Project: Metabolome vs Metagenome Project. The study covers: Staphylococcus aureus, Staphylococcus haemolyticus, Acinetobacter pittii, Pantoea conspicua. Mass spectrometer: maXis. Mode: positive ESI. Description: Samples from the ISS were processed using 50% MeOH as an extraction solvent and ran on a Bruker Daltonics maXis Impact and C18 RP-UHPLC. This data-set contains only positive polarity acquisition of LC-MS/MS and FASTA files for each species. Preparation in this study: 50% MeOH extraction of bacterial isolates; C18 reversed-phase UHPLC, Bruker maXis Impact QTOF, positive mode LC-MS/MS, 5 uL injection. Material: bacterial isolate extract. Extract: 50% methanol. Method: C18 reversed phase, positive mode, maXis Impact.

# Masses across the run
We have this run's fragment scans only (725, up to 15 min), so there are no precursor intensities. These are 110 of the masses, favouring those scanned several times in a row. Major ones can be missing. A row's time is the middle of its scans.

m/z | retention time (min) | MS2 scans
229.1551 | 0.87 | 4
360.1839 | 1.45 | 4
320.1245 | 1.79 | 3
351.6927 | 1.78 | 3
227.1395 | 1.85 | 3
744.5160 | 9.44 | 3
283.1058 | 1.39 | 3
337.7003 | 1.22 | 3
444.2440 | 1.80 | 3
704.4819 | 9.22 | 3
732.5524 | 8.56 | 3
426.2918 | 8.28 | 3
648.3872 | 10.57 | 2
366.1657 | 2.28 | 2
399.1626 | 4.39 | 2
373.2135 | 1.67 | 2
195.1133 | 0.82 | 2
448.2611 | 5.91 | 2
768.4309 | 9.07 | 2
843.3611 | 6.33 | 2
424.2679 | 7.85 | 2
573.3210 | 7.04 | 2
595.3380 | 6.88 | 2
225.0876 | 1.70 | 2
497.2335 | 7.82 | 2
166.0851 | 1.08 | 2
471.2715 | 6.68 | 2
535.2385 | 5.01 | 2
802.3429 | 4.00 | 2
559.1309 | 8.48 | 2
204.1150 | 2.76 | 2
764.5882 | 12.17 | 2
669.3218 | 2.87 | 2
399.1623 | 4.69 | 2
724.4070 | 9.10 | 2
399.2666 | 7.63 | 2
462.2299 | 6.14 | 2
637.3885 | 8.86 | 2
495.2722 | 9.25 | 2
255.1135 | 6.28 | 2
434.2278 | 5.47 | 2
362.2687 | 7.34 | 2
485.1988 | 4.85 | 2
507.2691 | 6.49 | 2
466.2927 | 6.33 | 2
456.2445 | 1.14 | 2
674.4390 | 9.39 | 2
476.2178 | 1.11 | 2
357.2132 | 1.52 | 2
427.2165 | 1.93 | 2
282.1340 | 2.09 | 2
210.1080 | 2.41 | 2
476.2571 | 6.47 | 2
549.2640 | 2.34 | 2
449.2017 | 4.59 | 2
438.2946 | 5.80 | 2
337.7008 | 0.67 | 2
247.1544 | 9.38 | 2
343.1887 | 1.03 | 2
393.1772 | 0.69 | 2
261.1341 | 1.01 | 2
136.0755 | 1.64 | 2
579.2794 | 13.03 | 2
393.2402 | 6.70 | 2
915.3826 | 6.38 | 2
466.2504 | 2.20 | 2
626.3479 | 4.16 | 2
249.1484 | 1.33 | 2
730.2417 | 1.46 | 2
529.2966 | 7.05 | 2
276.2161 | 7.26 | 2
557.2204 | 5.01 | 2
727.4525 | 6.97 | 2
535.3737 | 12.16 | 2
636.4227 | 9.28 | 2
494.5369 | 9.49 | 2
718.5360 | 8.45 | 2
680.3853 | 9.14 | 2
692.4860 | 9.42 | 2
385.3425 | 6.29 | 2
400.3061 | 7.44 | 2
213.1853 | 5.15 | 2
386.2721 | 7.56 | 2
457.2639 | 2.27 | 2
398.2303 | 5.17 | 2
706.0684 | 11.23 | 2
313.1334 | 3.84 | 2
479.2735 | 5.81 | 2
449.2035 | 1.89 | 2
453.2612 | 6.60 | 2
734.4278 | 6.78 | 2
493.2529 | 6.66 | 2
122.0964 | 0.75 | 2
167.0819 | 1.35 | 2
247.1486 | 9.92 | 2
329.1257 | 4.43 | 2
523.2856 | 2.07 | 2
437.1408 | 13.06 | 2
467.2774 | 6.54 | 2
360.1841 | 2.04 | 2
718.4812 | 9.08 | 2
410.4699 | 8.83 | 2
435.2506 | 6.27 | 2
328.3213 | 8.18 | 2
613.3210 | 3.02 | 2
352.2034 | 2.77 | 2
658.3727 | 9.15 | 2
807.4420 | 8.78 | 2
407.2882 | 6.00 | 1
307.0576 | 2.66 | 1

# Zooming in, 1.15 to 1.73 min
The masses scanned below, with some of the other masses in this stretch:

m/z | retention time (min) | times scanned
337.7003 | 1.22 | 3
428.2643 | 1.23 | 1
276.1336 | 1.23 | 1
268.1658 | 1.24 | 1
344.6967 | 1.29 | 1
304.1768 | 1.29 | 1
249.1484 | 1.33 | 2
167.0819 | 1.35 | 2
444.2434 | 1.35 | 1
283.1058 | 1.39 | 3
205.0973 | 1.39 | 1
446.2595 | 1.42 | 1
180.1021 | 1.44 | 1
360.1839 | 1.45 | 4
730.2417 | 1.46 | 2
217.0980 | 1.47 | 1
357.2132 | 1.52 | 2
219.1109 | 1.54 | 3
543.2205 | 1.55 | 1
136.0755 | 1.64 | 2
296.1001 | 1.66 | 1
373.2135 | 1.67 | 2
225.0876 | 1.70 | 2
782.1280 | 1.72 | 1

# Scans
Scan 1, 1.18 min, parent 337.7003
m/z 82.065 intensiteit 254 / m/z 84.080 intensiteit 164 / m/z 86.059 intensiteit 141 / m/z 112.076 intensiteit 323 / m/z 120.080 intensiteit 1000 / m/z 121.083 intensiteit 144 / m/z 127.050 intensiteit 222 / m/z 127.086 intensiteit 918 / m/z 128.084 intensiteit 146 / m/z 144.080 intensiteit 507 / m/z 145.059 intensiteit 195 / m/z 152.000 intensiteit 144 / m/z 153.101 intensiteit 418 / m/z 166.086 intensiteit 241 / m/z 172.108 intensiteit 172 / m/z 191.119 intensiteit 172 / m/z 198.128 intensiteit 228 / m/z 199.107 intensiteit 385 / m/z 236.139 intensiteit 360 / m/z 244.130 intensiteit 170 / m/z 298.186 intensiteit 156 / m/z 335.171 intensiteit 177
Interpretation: Small ions: 120.080 C8H10N+, 112.076 C6H10NO+, 86.059 C4H8NO+, 84.080 C5H10N+, 82.065 C5H8N+. No confident formula. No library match.

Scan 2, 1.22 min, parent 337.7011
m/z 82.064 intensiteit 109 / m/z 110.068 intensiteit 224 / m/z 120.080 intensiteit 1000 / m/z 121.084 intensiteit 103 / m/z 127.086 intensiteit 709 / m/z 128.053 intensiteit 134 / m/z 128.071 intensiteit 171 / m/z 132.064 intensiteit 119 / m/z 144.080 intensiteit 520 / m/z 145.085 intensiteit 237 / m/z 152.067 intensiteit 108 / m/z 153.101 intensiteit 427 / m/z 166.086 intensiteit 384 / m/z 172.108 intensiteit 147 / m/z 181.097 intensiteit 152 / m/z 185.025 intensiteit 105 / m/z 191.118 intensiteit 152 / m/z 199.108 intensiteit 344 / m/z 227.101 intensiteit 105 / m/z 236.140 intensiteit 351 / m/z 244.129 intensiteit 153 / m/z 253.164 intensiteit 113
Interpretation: Small ions: 132.064 C5H10NO3+, 128.071 C6H10NO2+, 120.080 C8H10N+, 82.064 C5H8N+. No confident formula. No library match.

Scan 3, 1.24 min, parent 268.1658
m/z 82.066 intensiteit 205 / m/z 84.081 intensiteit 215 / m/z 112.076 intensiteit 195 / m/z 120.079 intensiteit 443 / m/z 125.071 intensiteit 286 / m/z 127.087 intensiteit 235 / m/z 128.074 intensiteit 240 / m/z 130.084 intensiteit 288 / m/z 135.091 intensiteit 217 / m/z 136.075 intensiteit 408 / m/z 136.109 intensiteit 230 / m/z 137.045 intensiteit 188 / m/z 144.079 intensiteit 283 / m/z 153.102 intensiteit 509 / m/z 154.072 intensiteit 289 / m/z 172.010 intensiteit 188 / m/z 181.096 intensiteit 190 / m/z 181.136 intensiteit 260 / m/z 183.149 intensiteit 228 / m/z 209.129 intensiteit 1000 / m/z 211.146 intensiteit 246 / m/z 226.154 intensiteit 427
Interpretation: Precursor loses C2H2O to 226.154. Small ions: 135.091 C8H11N2+, 125.071 C6H9N2O+, 112.076 C6H10NO+, 84.081 C5H10N+. No confident formula. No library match.

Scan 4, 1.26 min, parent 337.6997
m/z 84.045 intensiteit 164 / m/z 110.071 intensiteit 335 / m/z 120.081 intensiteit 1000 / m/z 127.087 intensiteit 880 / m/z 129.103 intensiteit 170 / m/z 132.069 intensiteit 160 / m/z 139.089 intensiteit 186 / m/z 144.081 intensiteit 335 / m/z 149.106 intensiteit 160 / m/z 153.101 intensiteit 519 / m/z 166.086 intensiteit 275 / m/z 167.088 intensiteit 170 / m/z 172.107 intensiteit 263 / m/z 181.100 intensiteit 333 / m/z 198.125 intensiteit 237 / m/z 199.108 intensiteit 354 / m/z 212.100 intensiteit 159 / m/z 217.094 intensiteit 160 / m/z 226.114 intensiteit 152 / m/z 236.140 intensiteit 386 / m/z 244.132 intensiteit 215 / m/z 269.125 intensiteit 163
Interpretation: Small ions: 127.087 C6H11N2O+, 120.081 C8H10N+, 110.071 C5H8N3+, 84.045 C4H6NO+. No confident formula. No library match.

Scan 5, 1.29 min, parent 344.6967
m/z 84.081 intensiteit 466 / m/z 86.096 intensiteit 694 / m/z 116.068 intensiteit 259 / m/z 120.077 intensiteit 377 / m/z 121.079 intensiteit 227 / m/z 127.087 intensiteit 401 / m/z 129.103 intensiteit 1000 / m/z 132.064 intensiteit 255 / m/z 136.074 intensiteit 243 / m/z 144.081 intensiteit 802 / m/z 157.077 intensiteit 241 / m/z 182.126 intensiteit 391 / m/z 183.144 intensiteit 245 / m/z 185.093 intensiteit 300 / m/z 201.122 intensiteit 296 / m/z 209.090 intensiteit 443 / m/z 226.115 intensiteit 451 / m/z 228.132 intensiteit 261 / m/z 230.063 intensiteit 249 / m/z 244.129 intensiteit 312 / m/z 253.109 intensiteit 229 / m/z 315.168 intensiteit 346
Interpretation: Small ions: 144.081 C10H10N+, 129.103 C6H13N2O+, 86.096 C5H12N+, 84.081 C5H10N+. No confident formula. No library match.

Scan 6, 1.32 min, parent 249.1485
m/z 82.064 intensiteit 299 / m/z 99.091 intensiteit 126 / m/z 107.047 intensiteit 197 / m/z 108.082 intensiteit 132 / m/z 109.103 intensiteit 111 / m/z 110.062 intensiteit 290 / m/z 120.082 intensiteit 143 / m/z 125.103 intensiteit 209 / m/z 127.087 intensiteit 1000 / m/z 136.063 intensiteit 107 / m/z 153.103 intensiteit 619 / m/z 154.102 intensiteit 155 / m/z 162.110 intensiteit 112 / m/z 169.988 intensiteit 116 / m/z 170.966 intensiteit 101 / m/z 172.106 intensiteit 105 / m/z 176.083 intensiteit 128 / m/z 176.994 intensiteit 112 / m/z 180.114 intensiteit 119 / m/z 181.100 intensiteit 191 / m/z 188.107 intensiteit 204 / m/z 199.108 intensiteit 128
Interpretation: Small ions: 127.087 C6H11N2O+, 99.091 C5H11N2+, 82.064 C5H8N+. No confident formula. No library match.

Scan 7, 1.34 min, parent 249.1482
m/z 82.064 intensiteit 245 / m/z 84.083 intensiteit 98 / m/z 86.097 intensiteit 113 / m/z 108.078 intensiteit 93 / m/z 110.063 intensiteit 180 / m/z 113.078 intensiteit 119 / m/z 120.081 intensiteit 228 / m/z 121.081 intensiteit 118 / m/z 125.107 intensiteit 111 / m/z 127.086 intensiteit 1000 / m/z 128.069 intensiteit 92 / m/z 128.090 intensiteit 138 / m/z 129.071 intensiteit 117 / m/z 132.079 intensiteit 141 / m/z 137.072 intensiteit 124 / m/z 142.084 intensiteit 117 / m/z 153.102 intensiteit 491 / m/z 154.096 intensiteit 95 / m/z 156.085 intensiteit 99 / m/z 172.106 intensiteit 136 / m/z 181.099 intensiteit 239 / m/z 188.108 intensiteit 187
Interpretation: Small ions: 125.107 C7H13N2+, 86.097 C5H12N+. No confident formula. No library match.

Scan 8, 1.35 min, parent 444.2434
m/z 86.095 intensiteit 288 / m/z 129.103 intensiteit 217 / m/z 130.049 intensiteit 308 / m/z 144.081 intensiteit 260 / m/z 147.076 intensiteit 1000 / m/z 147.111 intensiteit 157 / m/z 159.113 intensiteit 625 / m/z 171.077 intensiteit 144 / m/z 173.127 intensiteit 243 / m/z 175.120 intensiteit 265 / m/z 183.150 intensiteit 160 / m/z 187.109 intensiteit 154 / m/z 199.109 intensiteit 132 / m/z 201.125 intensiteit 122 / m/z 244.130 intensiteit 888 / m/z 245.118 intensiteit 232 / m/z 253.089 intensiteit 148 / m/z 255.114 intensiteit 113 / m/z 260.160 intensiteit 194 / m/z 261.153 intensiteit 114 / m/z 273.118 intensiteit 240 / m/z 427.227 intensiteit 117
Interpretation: C19H34N5O7+; most likely C19H33N5O7 as [M+H]+. No structure assigned. This scan alone may not settle the call. Confidence 0.86.
Peak formulas, by exact mass:
  273.118 C10H17N4O5+
  260.160 C11H22N3O4+
  244.130 C10H18N3O4+
  201.125 C12H15N3+•
  199.109 C9H15N2O3+
  187.109 C8H15N2O3+
  171.077 C7H11N2O3+
  159.113 C7H15N2O2+
  147.076 C5H11N2O3+
  144.081 C10H10N+
  130.049 C5H8NO3+
  129.103 C6H13N2O+

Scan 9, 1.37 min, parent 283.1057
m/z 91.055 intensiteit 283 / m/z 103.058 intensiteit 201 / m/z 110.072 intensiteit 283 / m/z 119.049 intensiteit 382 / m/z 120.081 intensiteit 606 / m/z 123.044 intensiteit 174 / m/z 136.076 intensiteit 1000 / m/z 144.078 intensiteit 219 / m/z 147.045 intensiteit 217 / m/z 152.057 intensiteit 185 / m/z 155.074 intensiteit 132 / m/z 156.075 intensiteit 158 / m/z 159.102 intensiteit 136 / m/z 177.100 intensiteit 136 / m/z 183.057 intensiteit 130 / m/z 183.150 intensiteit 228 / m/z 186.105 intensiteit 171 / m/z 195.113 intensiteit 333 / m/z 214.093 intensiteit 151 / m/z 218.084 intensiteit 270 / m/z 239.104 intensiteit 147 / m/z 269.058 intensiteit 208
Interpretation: Likely cyclo(tyrosyl-prolyl), O=C1NC(Cc2ccc(O)cc2)C(=O)N2CCCC12 or a close isomer (C14H16N2O3, [M+Na]+). This ion alone may not settle the call. Confidence 0.76.
Peak formulas, by exact mass:
  195.113 C10H15N2O2+ (loss of C4HNaO)
  152.057 C7H8N2O2+•
  144.078 C8H11NNa+
  136.076 C8H10NO+
  123.044 C7H7O2+
  120.081 C8H10N+
  119.049 C8H7O+
  91.055 C7H7+

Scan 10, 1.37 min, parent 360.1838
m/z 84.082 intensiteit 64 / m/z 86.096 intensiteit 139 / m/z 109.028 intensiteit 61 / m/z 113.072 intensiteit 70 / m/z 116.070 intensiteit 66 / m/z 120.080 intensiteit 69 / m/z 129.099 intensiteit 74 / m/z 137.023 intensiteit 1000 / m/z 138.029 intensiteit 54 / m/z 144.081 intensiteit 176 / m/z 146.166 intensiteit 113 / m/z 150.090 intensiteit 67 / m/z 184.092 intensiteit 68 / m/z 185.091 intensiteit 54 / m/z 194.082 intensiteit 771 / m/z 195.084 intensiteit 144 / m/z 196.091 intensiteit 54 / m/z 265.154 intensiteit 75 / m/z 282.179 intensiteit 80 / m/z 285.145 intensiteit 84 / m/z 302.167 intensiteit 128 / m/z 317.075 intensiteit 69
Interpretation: Small ions: 146.166 C7H20N3+, 144.081 C10H10N+, 120.080 C8H10N+, 116.070 C5H10NO2+, 86.096 C5H12N+. No confident formula. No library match.

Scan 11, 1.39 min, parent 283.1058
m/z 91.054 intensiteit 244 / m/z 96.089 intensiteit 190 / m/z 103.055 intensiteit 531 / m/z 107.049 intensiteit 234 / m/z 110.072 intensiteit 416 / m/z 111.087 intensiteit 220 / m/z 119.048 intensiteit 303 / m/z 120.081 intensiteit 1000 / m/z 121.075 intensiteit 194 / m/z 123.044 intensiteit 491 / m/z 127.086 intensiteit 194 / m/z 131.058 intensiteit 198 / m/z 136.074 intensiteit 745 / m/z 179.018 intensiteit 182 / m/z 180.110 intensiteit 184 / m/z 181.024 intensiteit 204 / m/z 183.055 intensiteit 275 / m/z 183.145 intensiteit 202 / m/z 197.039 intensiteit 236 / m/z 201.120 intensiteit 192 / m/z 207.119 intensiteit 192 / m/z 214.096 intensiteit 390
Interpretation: Likely cyclo(tyrosyl-prolyl), O=C1NC(Cc2ccc(O)cc2)C(=O)N2CCCC12 or a close isomer (C14H16N2O3, [M+Na]+). Confidence 0.81. Likely class: Carboxylic acids and derivatives. This ion alone may not settle the call.
Peak formulas, by exact mass:
  214.096 C12H15NaO2+•
  183.055 C11H7N2O+
  136.074 C6H11NNaO+
  131.058 C6H8N2Na+
  127.086 C6H11N2O+
  123.044 C7H7O2+
  120.081 C8H10N+
  119.048 C8H7O+
  107.049 C7H7O+
  103.055 C8H7+
  91.054 C7H7+

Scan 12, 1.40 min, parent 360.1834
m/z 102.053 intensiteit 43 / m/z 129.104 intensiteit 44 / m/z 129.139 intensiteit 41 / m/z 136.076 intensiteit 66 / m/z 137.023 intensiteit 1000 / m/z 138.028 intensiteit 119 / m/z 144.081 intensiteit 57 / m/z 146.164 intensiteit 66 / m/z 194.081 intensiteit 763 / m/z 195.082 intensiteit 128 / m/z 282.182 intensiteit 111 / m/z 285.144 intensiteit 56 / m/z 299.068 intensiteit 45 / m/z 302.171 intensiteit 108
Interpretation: Small ions: 146.164 C7H20N3+, 144.081 C10H10N+, 136.076 C8H10NO+. No confident formula. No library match.

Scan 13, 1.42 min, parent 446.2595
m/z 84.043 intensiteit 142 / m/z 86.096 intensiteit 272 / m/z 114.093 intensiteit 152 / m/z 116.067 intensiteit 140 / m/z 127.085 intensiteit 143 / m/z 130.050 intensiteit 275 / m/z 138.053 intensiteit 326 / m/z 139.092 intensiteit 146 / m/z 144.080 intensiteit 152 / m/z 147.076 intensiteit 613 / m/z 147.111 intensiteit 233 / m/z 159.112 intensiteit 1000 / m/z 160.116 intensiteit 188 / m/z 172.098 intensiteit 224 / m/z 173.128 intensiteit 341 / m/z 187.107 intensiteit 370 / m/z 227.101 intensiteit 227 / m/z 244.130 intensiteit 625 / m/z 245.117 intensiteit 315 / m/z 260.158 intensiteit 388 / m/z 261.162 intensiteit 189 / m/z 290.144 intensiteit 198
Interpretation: Small ions: 147.076 C5H11N2O3+, 130.050 C5H8NO3+, 86.096 C5H12N+. No confident formula. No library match.

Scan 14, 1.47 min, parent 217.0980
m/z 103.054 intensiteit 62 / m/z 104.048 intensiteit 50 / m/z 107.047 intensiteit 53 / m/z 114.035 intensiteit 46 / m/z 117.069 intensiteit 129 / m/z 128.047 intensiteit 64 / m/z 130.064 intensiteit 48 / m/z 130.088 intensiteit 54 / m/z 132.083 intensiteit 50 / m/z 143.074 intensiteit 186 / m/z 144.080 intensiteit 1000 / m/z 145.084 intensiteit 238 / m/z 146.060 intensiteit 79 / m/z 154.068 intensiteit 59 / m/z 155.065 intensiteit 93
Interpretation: Tentative composition C12H13N2O2+. Confidence 0.66.
Peak formulas, by exact mass:
  146.060 C9H8NO+ (loss of C3H5NO)
  144.080 C10H10N+ (loss of C2H3NO2)
  117.069 C9H9+
  103.054 C8H7+

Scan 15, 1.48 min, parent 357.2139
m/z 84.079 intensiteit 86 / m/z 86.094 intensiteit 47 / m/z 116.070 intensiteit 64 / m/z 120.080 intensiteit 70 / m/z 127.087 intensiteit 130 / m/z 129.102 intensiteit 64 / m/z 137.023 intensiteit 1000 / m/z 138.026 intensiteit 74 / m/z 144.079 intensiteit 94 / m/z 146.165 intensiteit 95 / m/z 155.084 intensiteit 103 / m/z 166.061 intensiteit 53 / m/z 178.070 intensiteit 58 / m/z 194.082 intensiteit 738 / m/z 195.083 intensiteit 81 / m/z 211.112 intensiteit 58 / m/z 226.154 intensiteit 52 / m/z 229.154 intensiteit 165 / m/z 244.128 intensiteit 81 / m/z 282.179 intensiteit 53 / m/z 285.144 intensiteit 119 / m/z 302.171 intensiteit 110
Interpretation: Small ions: 146.165 C7H20N3+, 127.087 C6H11N2O+, 120.080 C8H10N+, 116.070 C5H10NO2+. No confident formula. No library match.

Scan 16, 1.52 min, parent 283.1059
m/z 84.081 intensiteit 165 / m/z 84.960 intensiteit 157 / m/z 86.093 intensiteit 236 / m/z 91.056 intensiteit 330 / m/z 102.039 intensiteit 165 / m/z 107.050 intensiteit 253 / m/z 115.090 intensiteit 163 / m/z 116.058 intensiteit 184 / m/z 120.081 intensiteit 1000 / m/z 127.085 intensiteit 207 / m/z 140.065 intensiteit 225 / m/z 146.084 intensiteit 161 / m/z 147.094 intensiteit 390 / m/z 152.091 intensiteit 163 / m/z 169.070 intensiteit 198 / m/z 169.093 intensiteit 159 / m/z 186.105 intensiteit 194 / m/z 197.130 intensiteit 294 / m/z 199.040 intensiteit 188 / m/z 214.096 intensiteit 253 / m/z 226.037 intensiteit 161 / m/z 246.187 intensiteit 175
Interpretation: The ion is C14H16N2NaO3+. This ion alone may not settle the call.

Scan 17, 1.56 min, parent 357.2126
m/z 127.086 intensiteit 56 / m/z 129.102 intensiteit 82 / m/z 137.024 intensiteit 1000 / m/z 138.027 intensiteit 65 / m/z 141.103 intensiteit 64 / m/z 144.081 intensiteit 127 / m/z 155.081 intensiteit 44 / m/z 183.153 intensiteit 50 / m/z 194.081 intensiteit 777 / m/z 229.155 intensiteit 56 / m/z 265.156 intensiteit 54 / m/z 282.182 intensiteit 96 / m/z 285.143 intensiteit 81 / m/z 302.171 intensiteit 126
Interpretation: Tentative composition C16H29N4O5+. The call may need more than this one scan. Confidence 0.58.
Peak formulas, by exact mass:
  302.171 C13H24N3O5+ (loss of C3H5N)
  285.143 C13H21N2O5+ (loss of C3H8N2)
  282.182 C14H24N3O3+ (loss of C2H5NO2)
  229.155 C11H21N2O3+
  194.081 C10H12NO3+
  155.081 C7H11N2O2+
  144.081 C10H10N+
  137.024 C7H5O3+
  129.102 C6H13N2O+
  127.086 C6H11N2O+

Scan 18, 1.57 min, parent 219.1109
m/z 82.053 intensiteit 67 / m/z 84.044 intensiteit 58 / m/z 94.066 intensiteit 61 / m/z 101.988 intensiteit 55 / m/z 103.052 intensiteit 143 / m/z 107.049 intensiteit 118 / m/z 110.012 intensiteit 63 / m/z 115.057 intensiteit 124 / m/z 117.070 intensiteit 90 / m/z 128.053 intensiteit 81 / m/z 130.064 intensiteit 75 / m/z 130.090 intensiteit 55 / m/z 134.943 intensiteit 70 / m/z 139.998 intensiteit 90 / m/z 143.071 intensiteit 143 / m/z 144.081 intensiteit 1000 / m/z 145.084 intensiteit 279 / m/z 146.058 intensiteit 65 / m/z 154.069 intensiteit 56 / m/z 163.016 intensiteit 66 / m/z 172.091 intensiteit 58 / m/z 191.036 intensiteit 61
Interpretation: Small ions: 144.081 C10H10N+, 143.071 C7H11O3+, 130.064 C9H8N+, 94.066 C6H8N+, 84.044 C4H6NO+. No confident formula. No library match.

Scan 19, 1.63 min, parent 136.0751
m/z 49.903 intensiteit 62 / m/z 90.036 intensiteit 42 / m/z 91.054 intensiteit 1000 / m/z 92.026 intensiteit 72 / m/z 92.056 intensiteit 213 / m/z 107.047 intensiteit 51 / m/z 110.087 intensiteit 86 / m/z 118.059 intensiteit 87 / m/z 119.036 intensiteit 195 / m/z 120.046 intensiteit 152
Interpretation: Tentative composition C8H10NO+. Confidence 0.62.
Peak formulas, by exact mass:
  91.054 C7H7+ (loss of CH3NO)

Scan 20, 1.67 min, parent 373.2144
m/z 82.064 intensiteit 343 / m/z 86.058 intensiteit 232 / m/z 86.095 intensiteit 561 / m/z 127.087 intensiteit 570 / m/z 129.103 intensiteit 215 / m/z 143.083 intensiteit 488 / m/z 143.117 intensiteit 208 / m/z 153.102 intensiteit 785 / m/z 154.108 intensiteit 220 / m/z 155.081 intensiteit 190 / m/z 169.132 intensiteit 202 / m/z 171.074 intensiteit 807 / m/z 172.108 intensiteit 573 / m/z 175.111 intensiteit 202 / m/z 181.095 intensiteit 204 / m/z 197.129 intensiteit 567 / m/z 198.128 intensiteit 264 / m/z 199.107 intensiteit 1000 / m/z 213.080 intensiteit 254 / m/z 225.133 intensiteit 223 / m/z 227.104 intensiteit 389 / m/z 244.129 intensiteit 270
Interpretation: Small ions: 127.087 C6H11N2O+, 86.095 C5H12N+. No confident formula. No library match.

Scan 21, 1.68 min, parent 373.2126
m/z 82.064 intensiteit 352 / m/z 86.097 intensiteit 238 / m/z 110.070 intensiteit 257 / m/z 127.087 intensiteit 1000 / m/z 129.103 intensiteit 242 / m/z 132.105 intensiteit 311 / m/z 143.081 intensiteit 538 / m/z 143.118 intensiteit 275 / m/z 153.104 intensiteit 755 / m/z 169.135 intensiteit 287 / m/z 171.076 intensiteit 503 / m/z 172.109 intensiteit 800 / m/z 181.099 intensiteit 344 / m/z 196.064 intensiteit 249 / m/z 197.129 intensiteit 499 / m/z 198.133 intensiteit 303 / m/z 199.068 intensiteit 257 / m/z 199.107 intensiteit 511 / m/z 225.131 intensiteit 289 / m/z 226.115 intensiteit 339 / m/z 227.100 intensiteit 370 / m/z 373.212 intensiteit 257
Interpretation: Small ions: 171.076 C7H11N2O3+, 143.118 C7H15N2O+, 129.103 C6H13N2O+, 127.087 C6H11N2O+, 86.097 C5H12N+. No confident formula. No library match.

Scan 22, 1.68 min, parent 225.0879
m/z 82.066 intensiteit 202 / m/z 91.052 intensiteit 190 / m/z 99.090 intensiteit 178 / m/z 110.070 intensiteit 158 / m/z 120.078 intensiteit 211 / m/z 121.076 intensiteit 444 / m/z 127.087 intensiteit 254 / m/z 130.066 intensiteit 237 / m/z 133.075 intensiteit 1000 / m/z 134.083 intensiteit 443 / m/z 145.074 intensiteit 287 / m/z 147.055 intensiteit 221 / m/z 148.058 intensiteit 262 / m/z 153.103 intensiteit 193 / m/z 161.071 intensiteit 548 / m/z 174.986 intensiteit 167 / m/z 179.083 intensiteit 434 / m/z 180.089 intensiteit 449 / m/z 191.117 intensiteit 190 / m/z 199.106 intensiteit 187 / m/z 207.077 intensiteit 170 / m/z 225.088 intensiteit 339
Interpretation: Tentative composition C10H13N2O4+. This scan alone may not settle the call.

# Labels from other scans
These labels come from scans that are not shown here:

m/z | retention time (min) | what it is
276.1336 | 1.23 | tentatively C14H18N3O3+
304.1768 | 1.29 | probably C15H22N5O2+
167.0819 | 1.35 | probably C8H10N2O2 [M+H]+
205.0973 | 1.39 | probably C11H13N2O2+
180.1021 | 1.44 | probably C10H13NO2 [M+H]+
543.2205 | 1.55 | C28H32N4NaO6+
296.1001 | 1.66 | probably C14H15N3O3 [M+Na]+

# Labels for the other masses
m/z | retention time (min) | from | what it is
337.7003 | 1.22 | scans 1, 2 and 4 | unknown
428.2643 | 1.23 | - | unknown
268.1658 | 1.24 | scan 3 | unknown
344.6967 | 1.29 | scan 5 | unknown
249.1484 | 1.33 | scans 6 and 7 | unknown
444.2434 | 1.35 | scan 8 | probably C19H33N5O7 [M+H]+
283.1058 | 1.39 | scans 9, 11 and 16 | likely cyclo(tyrosyl-prolyl) or an isomer, C14H16N2O3 [M+Na]+
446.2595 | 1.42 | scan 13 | unknown
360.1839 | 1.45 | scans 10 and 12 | unknown
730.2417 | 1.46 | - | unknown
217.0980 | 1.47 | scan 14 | tentatively C12H13N2O2+
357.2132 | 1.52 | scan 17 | tentatively C16H29N4O5+
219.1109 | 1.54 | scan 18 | unknown
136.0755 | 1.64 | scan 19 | tentatively C8H10NO+
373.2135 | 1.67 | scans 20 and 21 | unknown
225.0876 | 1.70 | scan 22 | tentatively C10H13N2O4+
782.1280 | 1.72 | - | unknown